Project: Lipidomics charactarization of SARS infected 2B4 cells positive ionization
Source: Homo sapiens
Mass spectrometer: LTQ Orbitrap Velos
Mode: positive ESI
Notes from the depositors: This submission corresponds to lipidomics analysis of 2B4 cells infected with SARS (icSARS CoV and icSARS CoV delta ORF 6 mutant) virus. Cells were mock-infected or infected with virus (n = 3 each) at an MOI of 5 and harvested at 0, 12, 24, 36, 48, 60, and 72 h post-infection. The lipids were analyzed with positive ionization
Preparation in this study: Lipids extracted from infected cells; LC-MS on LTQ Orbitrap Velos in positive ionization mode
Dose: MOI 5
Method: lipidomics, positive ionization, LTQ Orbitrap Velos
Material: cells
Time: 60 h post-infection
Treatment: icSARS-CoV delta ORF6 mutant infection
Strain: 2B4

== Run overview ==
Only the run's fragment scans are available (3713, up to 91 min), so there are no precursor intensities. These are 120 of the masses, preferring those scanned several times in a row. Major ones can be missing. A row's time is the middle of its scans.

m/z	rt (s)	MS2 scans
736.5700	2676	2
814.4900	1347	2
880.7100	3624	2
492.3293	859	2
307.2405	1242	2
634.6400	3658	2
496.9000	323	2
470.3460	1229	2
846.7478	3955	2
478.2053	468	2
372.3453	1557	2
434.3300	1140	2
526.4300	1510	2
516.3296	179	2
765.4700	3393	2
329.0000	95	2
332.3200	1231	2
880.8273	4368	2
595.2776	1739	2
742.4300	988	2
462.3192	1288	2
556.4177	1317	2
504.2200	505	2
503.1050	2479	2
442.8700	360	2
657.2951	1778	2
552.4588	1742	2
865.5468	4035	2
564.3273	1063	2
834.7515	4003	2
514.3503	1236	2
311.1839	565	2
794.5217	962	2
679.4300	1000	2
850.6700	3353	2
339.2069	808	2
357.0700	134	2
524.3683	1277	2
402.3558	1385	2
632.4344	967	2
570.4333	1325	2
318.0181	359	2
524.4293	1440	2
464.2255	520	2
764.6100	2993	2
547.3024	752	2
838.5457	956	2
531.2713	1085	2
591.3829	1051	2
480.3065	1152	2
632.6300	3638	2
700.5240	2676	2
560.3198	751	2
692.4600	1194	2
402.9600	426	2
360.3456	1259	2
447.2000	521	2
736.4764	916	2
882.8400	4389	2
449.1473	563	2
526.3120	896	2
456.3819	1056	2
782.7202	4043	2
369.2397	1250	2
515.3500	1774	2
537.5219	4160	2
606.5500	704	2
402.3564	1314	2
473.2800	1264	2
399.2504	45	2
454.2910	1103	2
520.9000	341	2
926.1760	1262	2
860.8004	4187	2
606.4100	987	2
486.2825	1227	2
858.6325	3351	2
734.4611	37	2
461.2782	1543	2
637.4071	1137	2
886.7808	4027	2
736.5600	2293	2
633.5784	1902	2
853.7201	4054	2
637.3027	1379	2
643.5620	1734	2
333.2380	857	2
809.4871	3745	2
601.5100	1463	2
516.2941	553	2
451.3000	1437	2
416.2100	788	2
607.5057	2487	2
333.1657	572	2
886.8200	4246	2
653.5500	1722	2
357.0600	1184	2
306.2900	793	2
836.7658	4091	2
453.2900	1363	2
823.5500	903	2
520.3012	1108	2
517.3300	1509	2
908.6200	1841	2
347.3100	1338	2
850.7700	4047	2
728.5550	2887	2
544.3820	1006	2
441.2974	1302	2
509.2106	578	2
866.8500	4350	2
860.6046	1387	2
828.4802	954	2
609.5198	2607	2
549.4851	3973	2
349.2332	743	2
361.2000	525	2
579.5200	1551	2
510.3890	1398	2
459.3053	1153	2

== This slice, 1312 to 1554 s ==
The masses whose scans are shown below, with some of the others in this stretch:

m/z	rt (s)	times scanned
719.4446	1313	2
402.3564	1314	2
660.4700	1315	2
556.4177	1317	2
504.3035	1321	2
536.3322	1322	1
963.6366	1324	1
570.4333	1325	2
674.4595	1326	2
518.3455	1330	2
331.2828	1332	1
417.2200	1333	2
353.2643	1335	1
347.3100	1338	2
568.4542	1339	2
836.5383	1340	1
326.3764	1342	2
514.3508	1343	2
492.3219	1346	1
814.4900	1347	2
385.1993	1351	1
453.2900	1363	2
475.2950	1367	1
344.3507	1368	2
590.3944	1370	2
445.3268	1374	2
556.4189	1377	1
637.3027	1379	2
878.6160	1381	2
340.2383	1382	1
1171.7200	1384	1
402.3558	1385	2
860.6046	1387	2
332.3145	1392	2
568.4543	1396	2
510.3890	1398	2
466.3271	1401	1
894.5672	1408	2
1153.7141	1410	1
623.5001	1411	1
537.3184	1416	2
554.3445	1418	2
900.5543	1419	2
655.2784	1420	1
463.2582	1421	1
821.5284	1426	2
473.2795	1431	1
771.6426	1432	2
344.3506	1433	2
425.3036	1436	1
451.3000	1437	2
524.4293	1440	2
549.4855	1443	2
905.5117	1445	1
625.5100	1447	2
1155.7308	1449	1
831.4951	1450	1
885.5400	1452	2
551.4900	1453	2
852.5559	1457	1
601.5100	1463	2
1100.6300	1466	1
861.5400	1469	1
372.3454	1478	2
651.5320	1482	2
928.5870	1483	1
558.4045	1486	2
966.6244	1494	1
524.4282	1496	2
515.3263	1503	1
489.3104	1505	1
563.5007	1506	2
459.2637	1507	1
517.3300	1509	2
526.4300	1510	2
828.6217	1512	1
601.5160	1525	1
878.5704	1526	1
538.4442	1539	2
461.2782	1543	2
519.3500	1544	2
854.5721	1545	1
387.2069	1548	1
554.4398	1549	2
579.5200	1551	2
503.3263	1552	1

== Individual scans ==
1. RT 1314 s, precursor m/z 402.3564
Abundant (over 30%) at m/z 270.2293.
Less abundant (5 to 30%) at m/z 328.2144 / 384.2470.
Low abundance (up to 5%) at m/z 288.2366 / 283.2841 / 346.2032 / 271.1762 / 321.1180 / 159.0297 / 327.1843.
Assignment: Tentative composition C23H48NO4+. This scan alone may not settle the call. Some main peaks are unassigned, so the spectrum may be mixed.

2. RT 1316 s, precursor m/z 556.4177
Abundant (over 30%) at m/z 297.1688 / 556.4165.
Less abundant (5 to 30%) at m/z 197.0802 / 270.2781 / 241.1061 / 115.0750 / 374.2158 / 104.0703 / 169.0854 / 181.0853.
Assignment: Tentative composition C31H58NO7+. Confidence 0.64.
Assigned peaks: 104.0703: C4H10NO2+; 115.0750: C6H11O2+; 169.0854: C9H13O3+; 181.0853: C10H13O3+; 197.0802: C10H13O4+; 241.1061: C12H17O5+; 270.2781: C17H36NO+; 297.1688: C16H25O5+; 374.2158: C18H32NO7+ (loss of C13H26); 556.4165: precursor

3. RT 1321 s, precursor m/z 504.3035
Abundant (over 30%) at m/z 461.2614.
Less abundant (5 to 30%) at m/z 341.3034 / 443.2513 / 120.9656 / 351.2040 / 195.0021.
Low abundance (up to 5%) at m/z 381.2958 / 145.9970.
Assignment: C23H48NO7P, seen as [M+Na]+: LPE 18:0. Branching and the place of the chain on the backbone are not determined. Belongs to lysophosphatidylethanolamine.
Assigned peaks: 145.9970: C2H6NNaO3P+; 195.0021: C3H9NaO6P+; 341.3034: C21H41O3+ (loss of C2H7NNaO4P); 381.2958: C21H42NaO4+ (loss of C2H6NO3P); 443.2513: C21H41NaO6P+ (loss of C2H7NO); 461.2614: C21H43NaO7P+ (loss of C2H5N)

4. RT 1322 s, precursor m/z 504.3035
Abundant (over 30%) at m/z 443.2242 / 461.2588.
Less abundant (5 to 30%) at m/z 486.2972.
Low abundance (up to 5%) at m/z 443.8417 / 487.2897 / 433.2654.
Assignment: The ion is C23H48NNaO7P+. This scan alone may not settle the call. Some main peaks are unassigned, so the spectrum may be mixed.

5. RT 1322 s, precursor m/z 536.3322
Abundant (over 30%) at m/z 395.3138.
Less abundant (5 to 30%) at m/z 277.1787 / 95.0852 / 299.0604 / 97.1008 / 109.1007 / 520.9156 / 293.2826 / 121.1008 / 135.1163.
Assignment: The ion is C26H51NO8P+. Confidence 1.00. Class: Glycerophospholipids.
Assigned peaks: 95.0852: C7H11+; 97.1008: C7H13+; 109.1007: C8H13+; 121.1008: C9H13+; 135.1163: C10H15+; 277.1787: C17H25O3+; 293.2826: C20H37O+; 395.3138: C24H43O4+ (loss of C2H8NO4P)

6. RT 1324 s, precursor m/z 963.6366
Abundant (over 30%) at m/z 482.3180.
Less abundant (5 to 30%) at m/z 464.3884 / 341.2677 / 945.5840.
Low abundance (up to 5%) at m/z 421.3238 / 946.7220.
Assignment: Appears at about the same time as scan 3, and together they fit one molecule, C23H48NO7P, as [M+Na]+ there and [2M+H]+ here. That would make the ion C46H97N2O14P2+.
Assigned peaks: 341.2677: C20H37O4+

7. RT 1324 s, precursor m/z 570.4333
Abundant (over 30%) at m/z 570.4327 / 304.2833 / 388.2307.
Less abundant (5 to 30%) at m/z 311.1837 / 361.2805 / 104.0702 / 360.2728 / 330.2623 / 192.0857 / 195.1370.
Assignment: Ion C32H60NO7+; neutral C32H59NO7, RDBE 4; structure open.
Assigned peaks: 104.0702: C4H10NO2+; 192.0857: C7H14NO5+; 195.1370: C12H19O2+; 304.2833: C17H38NO3+; 311.1837: C17H27O5+; 330.2623: C18H36NO4+; 360.2728: C19H38NO5+; 388.2307: C19H34NO7+ (loss of C13H26); 570.4327: precursor

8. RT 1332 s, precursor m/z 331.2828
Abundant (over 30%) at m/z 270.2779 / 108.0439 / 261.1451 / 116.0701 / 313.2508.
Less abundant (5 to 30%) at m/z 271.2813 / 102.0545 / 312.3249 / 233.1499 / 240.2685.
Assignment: Tentative composition C19H39O4+. This scan alone may not settle the call.

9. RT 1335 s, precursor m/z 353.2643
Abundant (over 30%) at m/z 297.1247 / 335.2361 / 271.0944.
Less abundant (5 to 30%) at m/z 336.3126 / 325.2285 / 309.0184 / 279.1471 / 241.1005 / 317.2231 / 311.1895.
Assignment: Tentative composition C19H38NaO4+. Another ion of the same compound would help confirm this. Some main peaks are unassigned, so the spectrum may be mixed.

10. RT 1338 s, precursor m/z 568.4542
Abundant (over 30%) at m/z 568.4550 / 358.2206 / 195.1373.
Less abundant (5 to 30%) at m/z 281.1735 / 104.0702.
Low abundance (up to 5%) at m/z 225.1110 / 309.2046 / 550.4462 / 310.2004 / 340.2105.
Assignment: Tentative composition C33H62NO6+. Confidence 0.54.
Assigned peaks: 104.0702: C4H10NO2+; 195.1373: C12H19O2+; 225.1110: C12H17O4+; 281.1735: C16H25O4+; 309.2046: C18H29O4+; 310.2004: C17H28NO4+; 340.2105: C18H30NO5+; 358.2206: C18H32NO6+; 550.4462: C33H60NO5+ (loss of H2O); 568.4550: precursor

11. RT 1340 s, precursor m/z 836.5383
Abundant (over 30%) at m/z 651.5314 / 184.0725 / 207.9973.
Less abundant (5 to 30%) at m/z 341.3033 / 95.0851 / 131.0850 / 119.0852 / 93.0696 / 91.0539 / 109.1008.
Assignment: [M+H]+ of PS 40:6, C46H78NO10P (rule-based lipid annotation).
Assigned peaks: 91.0539: C7H7+; 93.0696: C7H9+; 95.0851: C7H11+; 109.1008: C8H13+; 119.0852: C9H11+; 131.0850: C10H11+; 341.3033: C21H41O3+

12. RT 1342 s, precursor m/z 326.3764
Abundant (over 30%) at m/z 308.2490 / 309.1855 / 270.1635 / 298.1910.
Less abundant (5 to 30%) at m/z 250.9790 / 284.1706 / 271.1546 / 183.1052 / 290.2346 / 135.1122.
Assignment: Tentative composition C22H48N+.

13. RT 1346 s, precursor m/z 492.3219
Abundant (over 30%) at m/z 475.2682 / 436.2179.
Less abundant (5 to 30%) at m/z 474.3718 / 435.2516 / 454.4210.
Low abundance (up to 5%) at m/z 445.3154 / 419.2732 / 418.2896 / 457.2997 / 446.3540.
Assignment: Tentative composition C28H47NO4P+. Another ion of the same compound would help confirm this. Some main peaks are unassigned, so the spectrum may be mixed.

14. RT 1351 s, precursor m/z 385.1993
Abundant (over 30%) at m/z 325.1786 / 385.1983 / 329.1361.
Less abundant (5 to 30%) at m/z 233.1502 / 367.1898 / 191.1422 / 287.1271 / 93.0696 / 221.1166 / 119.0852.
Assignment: The ion is C23H29O5+. Confidence 0.99.
Assigned peaks: 93.0696: C7H9+; 119.0852: C9H11+; 191.1422: C13H19O+ (loss of C10H10O4); 221.1166: C13H17O3+ (loss of C10H12O2); 287.1271: C17H19O4+ (loss of C6H10O); 325.1786: C21H25O3+ (loss of C2H4O2); 329.1361: C19H21O5+ (loss of C4H8); 367.1898: C23H27O4+ (loss of H2O); 385.1983: precursor

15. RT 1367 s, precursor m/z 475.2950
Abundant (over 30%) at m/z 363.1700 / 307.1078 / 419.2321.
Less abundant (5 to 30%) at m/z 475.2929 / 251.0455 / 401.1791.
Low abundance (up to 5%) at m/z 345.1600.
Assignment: Likely formula C28H43O4P ([M+H]+, ion C28H44O4P+). Confidence 0.99. Class: Organic phosphoric acids and derivatives.
Assigned peaks: 251.0455: C12H12O4P+; 307.1078: C16H20O4P+ (loss of C12H24); 363.1700: C20H28O4P+ (loss of C8H16); 419.2321: C24H36O4P+ (loss of C4H8); 475.2929: precursor
Structure candidates for C28H43O4P [M+H]+, most likely first: 0.35 bis(2,4-ditert-butylphenyl) hydrogen phosphate, CC(C)(C)c1ccc(OP(=O)(O)Oc2ccc(C(C)(C)C)cc2C(C)(C)C)c(C(C)(C)C)c1; 0.65 other

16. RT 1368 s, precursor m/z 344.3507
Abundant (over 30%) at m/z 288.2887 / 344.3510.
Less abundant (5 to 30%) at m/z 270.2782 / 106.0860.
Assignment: The ion is C21H46NO2+. Confidence 0.97.
Assigned peaks: 270.2782: C17H36NO+ (loss of C4H10O); 288.2887: C17H38NO2+ (loss of C4H8); 344.3510: precursor

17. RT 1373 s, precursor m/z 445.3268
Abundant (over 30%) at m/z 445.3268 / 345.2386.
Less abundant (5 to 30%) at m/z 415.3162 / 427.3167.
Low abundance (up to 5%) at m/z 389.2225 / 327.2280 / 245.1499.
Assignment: Neutral losses: CH2O to 415.3162. Ranked ion formulas (unconfirmed): C26H46NaO4+ 0.27.

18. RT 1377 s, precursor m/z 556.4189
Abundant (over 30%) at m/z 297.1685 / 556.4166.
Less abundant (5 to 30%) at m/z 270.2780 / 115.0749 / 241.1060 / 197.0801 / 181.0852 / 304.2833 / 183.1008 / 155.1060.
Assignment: Tentative composition C31H58NO7+. Confidence 0.64.
Assigned peaks: 115.0749: C6H11O2+; 155.1060: C9H15O2+; 181.0852: C10H13O3+; 183.1008: C10H15O3+; 197.0801: C10H13O4+; 241.1060: C12H17O5+; 270.2780: C17H36NO+; 297.1685: C16H25O5+; 304.2833: C17H38NO3+; 556.4166: precursor

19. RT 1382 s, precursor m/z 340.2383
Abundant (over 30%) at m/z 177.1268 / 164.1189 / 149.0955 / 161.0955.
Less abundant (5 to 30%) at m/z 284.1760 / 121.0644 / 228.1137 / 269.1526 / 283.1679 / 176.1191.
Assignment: [M]+ of 2,2`-Methylenebis(6-tert-butyl-p-cresol) (C23H32O2); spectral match. CC(C)(C)c1cc(C)cc(Cc2cc(C)cc(C(C)(C)C)c2O)c1O Regioisomers cannot be ruled out by MS2. Class: Benzenoids / Benzene and substituted derivatives.
Assigned peaks: 121.0644: C8H9O+; 149.0955: C10H13O+ (loss of C13H19O); 161.0955: C11H13O+ (loss of C12H19O); 164.1189: C11H16O+•; 177.1268: C12H17O+ (*Cc1cc(C)cc(C(C)(C)C)c1O); 269.1526: C18H21O2+ (loss of C5H11); 283.1679: C19H23O2+ (*c1cc(C)cc(Cc2cc(C)cc(C(C)(C)C)c2O)c1O); 284.1760: C19H24O2+•

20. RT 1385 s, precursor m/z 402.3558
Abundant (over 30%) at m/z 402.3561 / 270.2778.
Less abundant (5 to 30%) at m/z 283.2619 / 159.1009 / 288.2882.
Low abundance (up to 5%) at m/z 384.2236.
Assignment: Tentative composition C23H48NO4+. Confidence 0.72.
Assigned peaks: 159.1009: C8H15O3+; 270.2778: C17H36NO+ (loss of C6H12O3); 283.2619: C18H35O2+ (loss of C5H13NO2); 288.2882: C17H38NO2+ (loss of C6H10O2); 402.3561: precursor

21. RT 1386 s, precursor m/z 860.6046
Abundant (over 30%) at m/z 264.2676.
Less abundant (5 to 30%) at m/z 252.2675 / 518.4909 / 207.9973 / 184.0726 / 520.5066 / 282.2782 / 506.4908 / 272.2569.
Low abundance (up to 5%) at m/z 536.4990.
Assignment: Likely formula C46H85NO13 ([M+H]+, ion C46H86NO13+). Confidence 0.99.
Assigned peaks: 252.2675: C17H34N+; 264.2676: C18H34N+; 272.2569: C16H34NO2+; 282.2782: C18H36NO+; 506.4908: C33H64NO2+; 518.4909: C34H64NO2+; 520.5066: C34H66NO2+

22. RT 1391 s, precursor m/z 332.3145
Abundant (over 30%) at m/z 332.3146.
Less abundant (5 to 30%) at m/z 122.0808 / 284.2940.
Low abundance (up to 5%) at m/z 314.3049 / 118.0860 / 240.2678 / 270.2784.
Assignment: Tentative composition C19H42NO3+. Confidence 0.62.
Assigned peaks: 118.0860: C5H12NO2+; 122.0808: C4H12NO3+; 240.2678: C16H34N+ (loss of C3H8O3); 270.2784: C17H36NO+ (loss of C2H6O2); 284.2940: C18H38NO+ (loss of CH4O2); 314.3049: C19H40NO2+ (loss of H2O); 332.3146: precursor

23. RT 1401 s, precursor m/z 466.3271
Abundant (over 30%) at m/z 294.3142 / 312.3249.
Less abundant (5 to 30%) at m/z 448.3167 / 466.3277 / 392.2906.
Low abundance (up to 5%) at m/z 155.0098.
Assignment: Likely formula C23H48NO6P ([M+H]+, ion C23H49NO6P+). Confidence 0.98.
Assigned peaks: 294.3142: C20H40N+ (loss of C3H9O6P); 312.3249: C20H42NO+ (loss of C3H7O5P); 392.2906: C20H43NO4P+ (loss of C3H6O2); 448.3167: C23H47NO5P+ (loss of H2O); 466.3277: precursor

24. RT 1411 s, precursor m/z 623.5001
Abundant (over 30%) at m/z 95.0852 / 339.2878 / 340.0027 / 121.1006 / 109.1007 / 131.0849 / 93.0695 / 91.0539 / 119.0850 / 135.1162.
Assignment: Likely formula C41H68O5 ([M+H-H2O]+, ion C41H67O4+). Confidence 0.95. Class: Glycerolipids.
Assigned peaks: 91.0539: C7H7+; 93.0695: C7H9+; 95.0852: C7H11+; 109.1007: C8H13+; 119.0850: C9H11+; 121.1006: C9H13+; 131.0849: C10H11+; 135.1162: C10H15+; 339.2878: C21H39O3+

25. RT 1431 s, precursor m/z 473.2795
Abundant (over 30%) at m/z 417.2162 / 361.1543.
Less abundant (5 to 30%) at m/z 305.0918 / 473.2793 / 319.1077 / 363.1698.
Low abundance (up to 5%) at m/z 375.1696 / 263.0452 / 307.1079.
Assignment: Likely formula C28H41O4P ([M+H]+, ion C28H42O4P+). Confidence 0.92. Class: Organic phosphoric acids and derivatives.
Assigned peaks: 305.0918: C16H18O4P+ (loss of C12H24); 319.1077: C17H20O4P+ (loss of C11H22); 361.1543: C20H26O4P+ (loss of C8H16); 363.1698: C20H28O4P+ (loss of C8H14); 417.2162: C24H34O4P+ (loss of C4H8); 473.2793: precursor
Structure candidates for C28H41O4P [M+H]+, most likely first: 0.49 CC(C)(C)c1cc2c(c(C(C)(C)C)c1)OP(=O)(O)Oc1c-2cc(C(C)(C)C)cc1C(C)(C)C; 0.03 CCCc1cc2c(c(C(C)(C)C)c1)OP(=O)(O)Oc1c(cc(CCC)cc1C(C)(C)C)CC2; 0.48 other

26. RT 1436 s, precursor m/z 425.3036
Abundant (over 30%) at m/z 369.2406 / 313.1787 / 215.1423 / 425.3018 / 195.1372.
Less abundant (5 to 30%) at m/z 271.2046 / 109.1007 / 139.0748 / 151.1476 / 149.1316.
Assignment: The ion is C28H41O3+. Confidence 0.93.
Assigned peaks: 109.1007: C8H13+; 139.0748: C8H11O2+; 149.1316: C11H17+; 151.1476: C11H19+; 195.1372: C12H19O2+; 215.1423: C15H19O+; 271.2046: C19H27O+ (loss of C9H14O2); 313.1787: C20H25O3+ (loss of C8H16); 369.2406: C24H33O3+ (loss of C4H8); 425.3018: precursor

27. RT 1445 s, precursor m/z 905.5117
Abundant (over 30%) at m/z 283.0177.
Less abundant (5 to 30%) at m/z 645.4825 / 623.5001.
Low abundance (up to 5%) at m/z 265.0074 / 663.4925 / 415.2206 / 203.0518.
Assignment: Lipid PI 38:6 (C47H79O13P, [M+Na]+); chains and positions are not fixed. Confidence 0.98.
Assigned peaks: 283.0177: C6H13NaO9P+

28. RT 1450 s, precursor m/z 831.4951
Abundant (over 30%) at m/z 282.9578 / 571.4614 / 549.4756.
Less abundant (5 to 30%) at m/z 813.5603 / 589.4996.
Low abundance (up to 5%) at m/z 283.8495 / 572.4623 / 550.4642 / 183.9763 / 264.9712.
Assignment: Tentative composition C41H77NaO13P+. Another ion of the same compound would help confirm this.

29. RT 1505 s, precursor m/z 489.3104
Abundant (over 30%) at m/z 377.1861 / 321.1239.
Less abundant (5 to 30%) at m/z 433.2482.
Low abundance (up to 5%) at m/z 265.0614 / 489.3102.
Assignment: Likely formula C29H45O4P ([M+H]+, ion C29H46O4P+). Confidence 0.92.
Assigned peaks: 265.0614: C13H14O4P+; 321.1239: C17H22O4P+ (loss of C12H24); 377.1861: C21H30O4P+ (loss of C8H16); 433.2482: C25H38O4P+ (loss of C4H8); 489.3102: precursor
Structure candidates for C29H45O4P [M+H]+, most likely first: 0.24 bis(2,4-ditert-butylphenyl) methyl phosphate, COP(=O)(Oc1ccc(C(C)(C)C)cc1C(C)(C)C)Oc1ccc(C(C)(C)C)cc1C(C)(C)C; 0.76 other

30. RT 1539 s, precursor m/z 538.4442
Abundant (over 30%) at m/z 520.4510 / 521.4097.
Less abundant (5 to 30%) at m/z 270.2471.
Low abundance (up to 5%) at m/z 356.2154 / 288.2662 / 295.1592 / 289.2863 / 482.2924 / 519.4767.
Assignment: Tentative composition C32H60NO5+. This scan alone may not settle the call.

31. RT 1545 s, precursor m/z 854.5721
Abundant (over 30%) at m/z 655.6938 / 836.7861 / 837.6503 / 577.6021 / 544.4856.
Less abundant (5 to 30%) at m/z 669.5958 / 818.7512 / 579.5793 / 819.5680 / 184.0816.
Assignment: Tentative composition C43H85NO13P+. This scan alone may not settle the call. Some main peaks are unassigned, so the spectrum may be mixed.

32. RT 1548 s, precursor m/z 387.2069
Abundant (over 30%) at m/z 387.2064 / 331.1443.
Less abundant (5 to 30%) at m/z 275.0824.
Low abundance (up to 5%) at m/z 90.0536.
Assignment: [M+H]+ of C24H31ClO2, probably CC(C)(C)C1=CC(=C2C=C(C(C)(C)C)C(=O)C(C(C)(C)C)=C2)C=C(Cl)C1=O. Confidence 0.70.
Assigned peaks: 275.0824: C16H16ClO2+ (loss of C8H16); 331.1443: C20H24ClO2+ (loss of C4H8); 387.2064: precursor
Structure candidates for C24H31ClO2 [M+H]+, most likely first: 0.70 CC(C)(C)C1=CC(=C2C=C(C(C)(C)C)C(=O)C(C(C)(C)C)=C2)C=C(Cl)C1=O; 0.30 other

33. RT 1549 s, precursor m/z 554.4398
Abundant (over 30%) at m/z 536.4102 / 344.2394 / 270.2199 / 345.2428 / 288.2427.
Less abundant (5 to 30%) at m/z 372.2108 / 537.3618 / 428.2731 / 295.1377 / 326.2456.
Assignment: Tentative composition C32H60NO6+. This scan alone may not settle the call.

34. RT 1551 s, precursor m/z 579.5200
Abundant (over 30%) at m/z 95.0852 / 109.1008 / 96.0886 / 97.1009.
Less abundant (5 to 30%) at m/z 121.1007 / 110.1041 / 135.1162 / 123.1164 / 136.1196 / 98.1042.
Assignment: By mass alone: 135.1162 C10H15+, 123.1164 C9H15+, 121.1007 C9H13+, 109.1008 C8H13+, 97.1009 C7H13+, 95.0852 C7H11+.

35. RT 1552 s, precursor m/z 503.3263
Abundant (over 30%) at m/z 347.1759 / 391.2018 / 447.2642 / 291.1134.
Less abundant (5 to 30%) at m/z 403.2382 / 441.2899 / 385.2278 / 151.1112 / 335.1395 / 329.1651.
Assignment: Likely formula C30H47O4P ([M+H]+, ion C30H48O4P+). Confidence 0.96. Class: Benzene and substituted derivatives.
Assigned peaks: 151.1112: C10H15O+; 291.1134: C16H20O3P+; 335.1395: C18H24O4P+ (loss of C12H24); 347.1759: C20H28O3P+ (loss of C10H20O); 391.2018: C22H32O4P+ (loss of C8H16); 403.2382: C24H36O3P+ (loss of C6H12O); 447.2642: C26H40O4P+ (loss of C4H8)
Structure candidates for C30H47O4P [M+H]+, most likely first: 0.42 bis(2,4-ditert-butylphenyl) 2-hydroxyethyl phosphite, CC(C)(C)c1ccc(OP(OCCO)Oc2ccc(C(C)(C)C)cc2C(C)(C)C)c(C(C)(C)C)c1; 0.58 other

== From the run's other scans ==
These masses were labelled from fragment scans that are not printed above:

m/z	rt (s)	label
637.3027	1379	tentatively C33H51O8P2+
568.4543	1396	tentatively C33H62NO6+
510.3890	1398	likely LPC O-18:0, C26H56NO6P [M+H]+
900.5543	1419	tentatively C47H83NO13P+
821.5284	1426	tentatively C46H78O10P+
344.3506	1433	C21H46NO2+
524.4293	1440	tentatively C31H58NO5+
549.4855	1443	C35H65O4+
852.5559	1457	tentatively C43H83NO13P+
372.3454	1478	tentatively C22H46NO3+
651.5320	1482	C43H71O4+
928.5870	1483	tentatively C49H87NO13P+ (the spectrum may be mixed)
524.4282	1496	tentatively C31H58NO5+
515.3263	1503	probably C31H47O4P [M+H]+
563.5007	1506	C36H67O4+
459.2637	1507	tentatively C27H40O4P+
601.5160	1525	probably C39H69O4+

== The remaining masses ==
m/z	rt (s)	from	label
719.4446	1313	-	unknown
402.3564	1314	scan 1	tentatively C23H48NO4+ (the spectrum may be mixed)
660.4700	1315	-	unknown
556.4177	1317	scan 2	tentatively C31H58NO7+
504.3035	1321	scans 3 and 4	putatively LPE 18:0, C23H48NO7P [M+Na]+
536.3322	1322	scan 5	C26H51NO8P+
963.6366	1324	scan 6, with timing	probably [2M+H]+ of the molecule that gives 504.3035 (putatively LPE 18:0)
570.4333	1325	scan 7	C32H60NO7+
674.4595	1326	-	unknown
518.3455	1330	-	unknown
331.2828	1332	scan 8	tentatively C19H39O4+
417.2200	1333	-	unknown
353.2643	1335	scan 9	tentatively C19H38NaO4+ (the spectrum may be mixed)
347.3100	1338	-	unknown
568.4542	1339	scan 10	tentatively C33H62NO6+
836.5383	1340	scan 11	PS 40:6, C46H78NO10P [M+H]+
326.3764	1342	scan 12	tentatively C22H48N+
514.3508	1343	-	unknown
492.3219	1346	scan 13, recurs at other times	tentatively C28H47NO4P+ (the spectrum may be mixed) (perhaps background, or a peak's tail)
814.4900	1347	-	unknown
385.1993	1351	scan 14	C23H29O5+
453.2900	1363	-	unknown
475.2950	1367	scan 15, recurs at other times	probably C28H43O4P [M+H]+ (perhaps background, or a peak's tail)
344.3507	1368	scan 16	C21H46NO2+
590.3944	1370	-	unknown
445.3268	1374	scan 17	unknown
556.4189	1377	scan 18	tentatively C31H58NO7+
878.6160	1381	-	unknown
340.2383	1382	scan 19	putatively 2,2`-Methylenebis(6-tert-butyl-p-cresol), C23H32O2 [M]+, usually a lab contaminant
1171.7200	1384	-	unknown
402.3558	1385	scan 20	tentatively C23H48NO4+
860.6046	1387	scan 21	probably C46H85NO13 [M+H]+
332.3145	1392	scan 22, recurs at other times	tentatively C19H42NO3+ (perhaps background, or a peak's tail)
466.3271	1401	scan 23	probably C23H48NO6P [M+H]+
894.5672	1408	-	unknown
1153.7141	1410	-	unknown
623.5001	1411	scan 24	probably C41H68O5 [M+H-H2O]+
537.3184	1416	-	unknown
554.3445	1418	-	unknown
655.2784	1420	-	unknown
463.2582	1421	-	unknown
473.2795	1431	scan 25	probably C28H41O4P [M+H]+
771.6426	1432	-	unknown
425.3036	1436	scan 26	C28H41O3+
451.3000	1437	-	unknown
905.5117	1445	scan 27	PI 38:6, C47H79O13P [M+Na]+
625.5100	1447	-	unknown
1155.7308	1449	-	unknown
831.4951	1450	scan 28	tentatively C41H77NaO13P+
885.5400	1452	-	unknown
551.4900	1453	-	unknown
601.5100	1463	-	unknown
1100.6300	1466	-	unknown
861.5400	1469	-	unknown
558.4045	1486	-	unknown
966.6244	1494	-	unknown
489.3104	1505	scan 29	probably C29H45O4P [M+H]+
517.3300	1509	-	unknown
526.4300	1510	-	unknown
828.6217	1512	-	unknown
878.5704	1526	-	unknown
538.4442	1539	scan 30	tentatively C32H60NO5+
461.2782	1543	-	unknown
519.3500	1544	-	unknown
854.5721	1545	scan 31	tentatively C43H85NO13P+ (the spectrum may be mixed)
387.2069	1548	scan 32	likely CC(C)(C)C1=CC(=C2C=C(C(C)(C)C)C(=O)C(C(C)(C)C)=C2)C=C(Cl)C1=O, C24H31ClO2 [M+H]+
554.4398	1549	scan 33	tentatively C32H60NO6+
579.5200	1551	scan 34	unknown
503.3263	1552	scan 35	probably C30H47O4P [M+H]+

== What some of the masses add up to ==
- At 1321 s, 2 masses probably come from one molecule, putatively LPE 18:0 (C23H48NO7P): 504.3035 [M+Na]+ and 963.6366 [2M+H]+.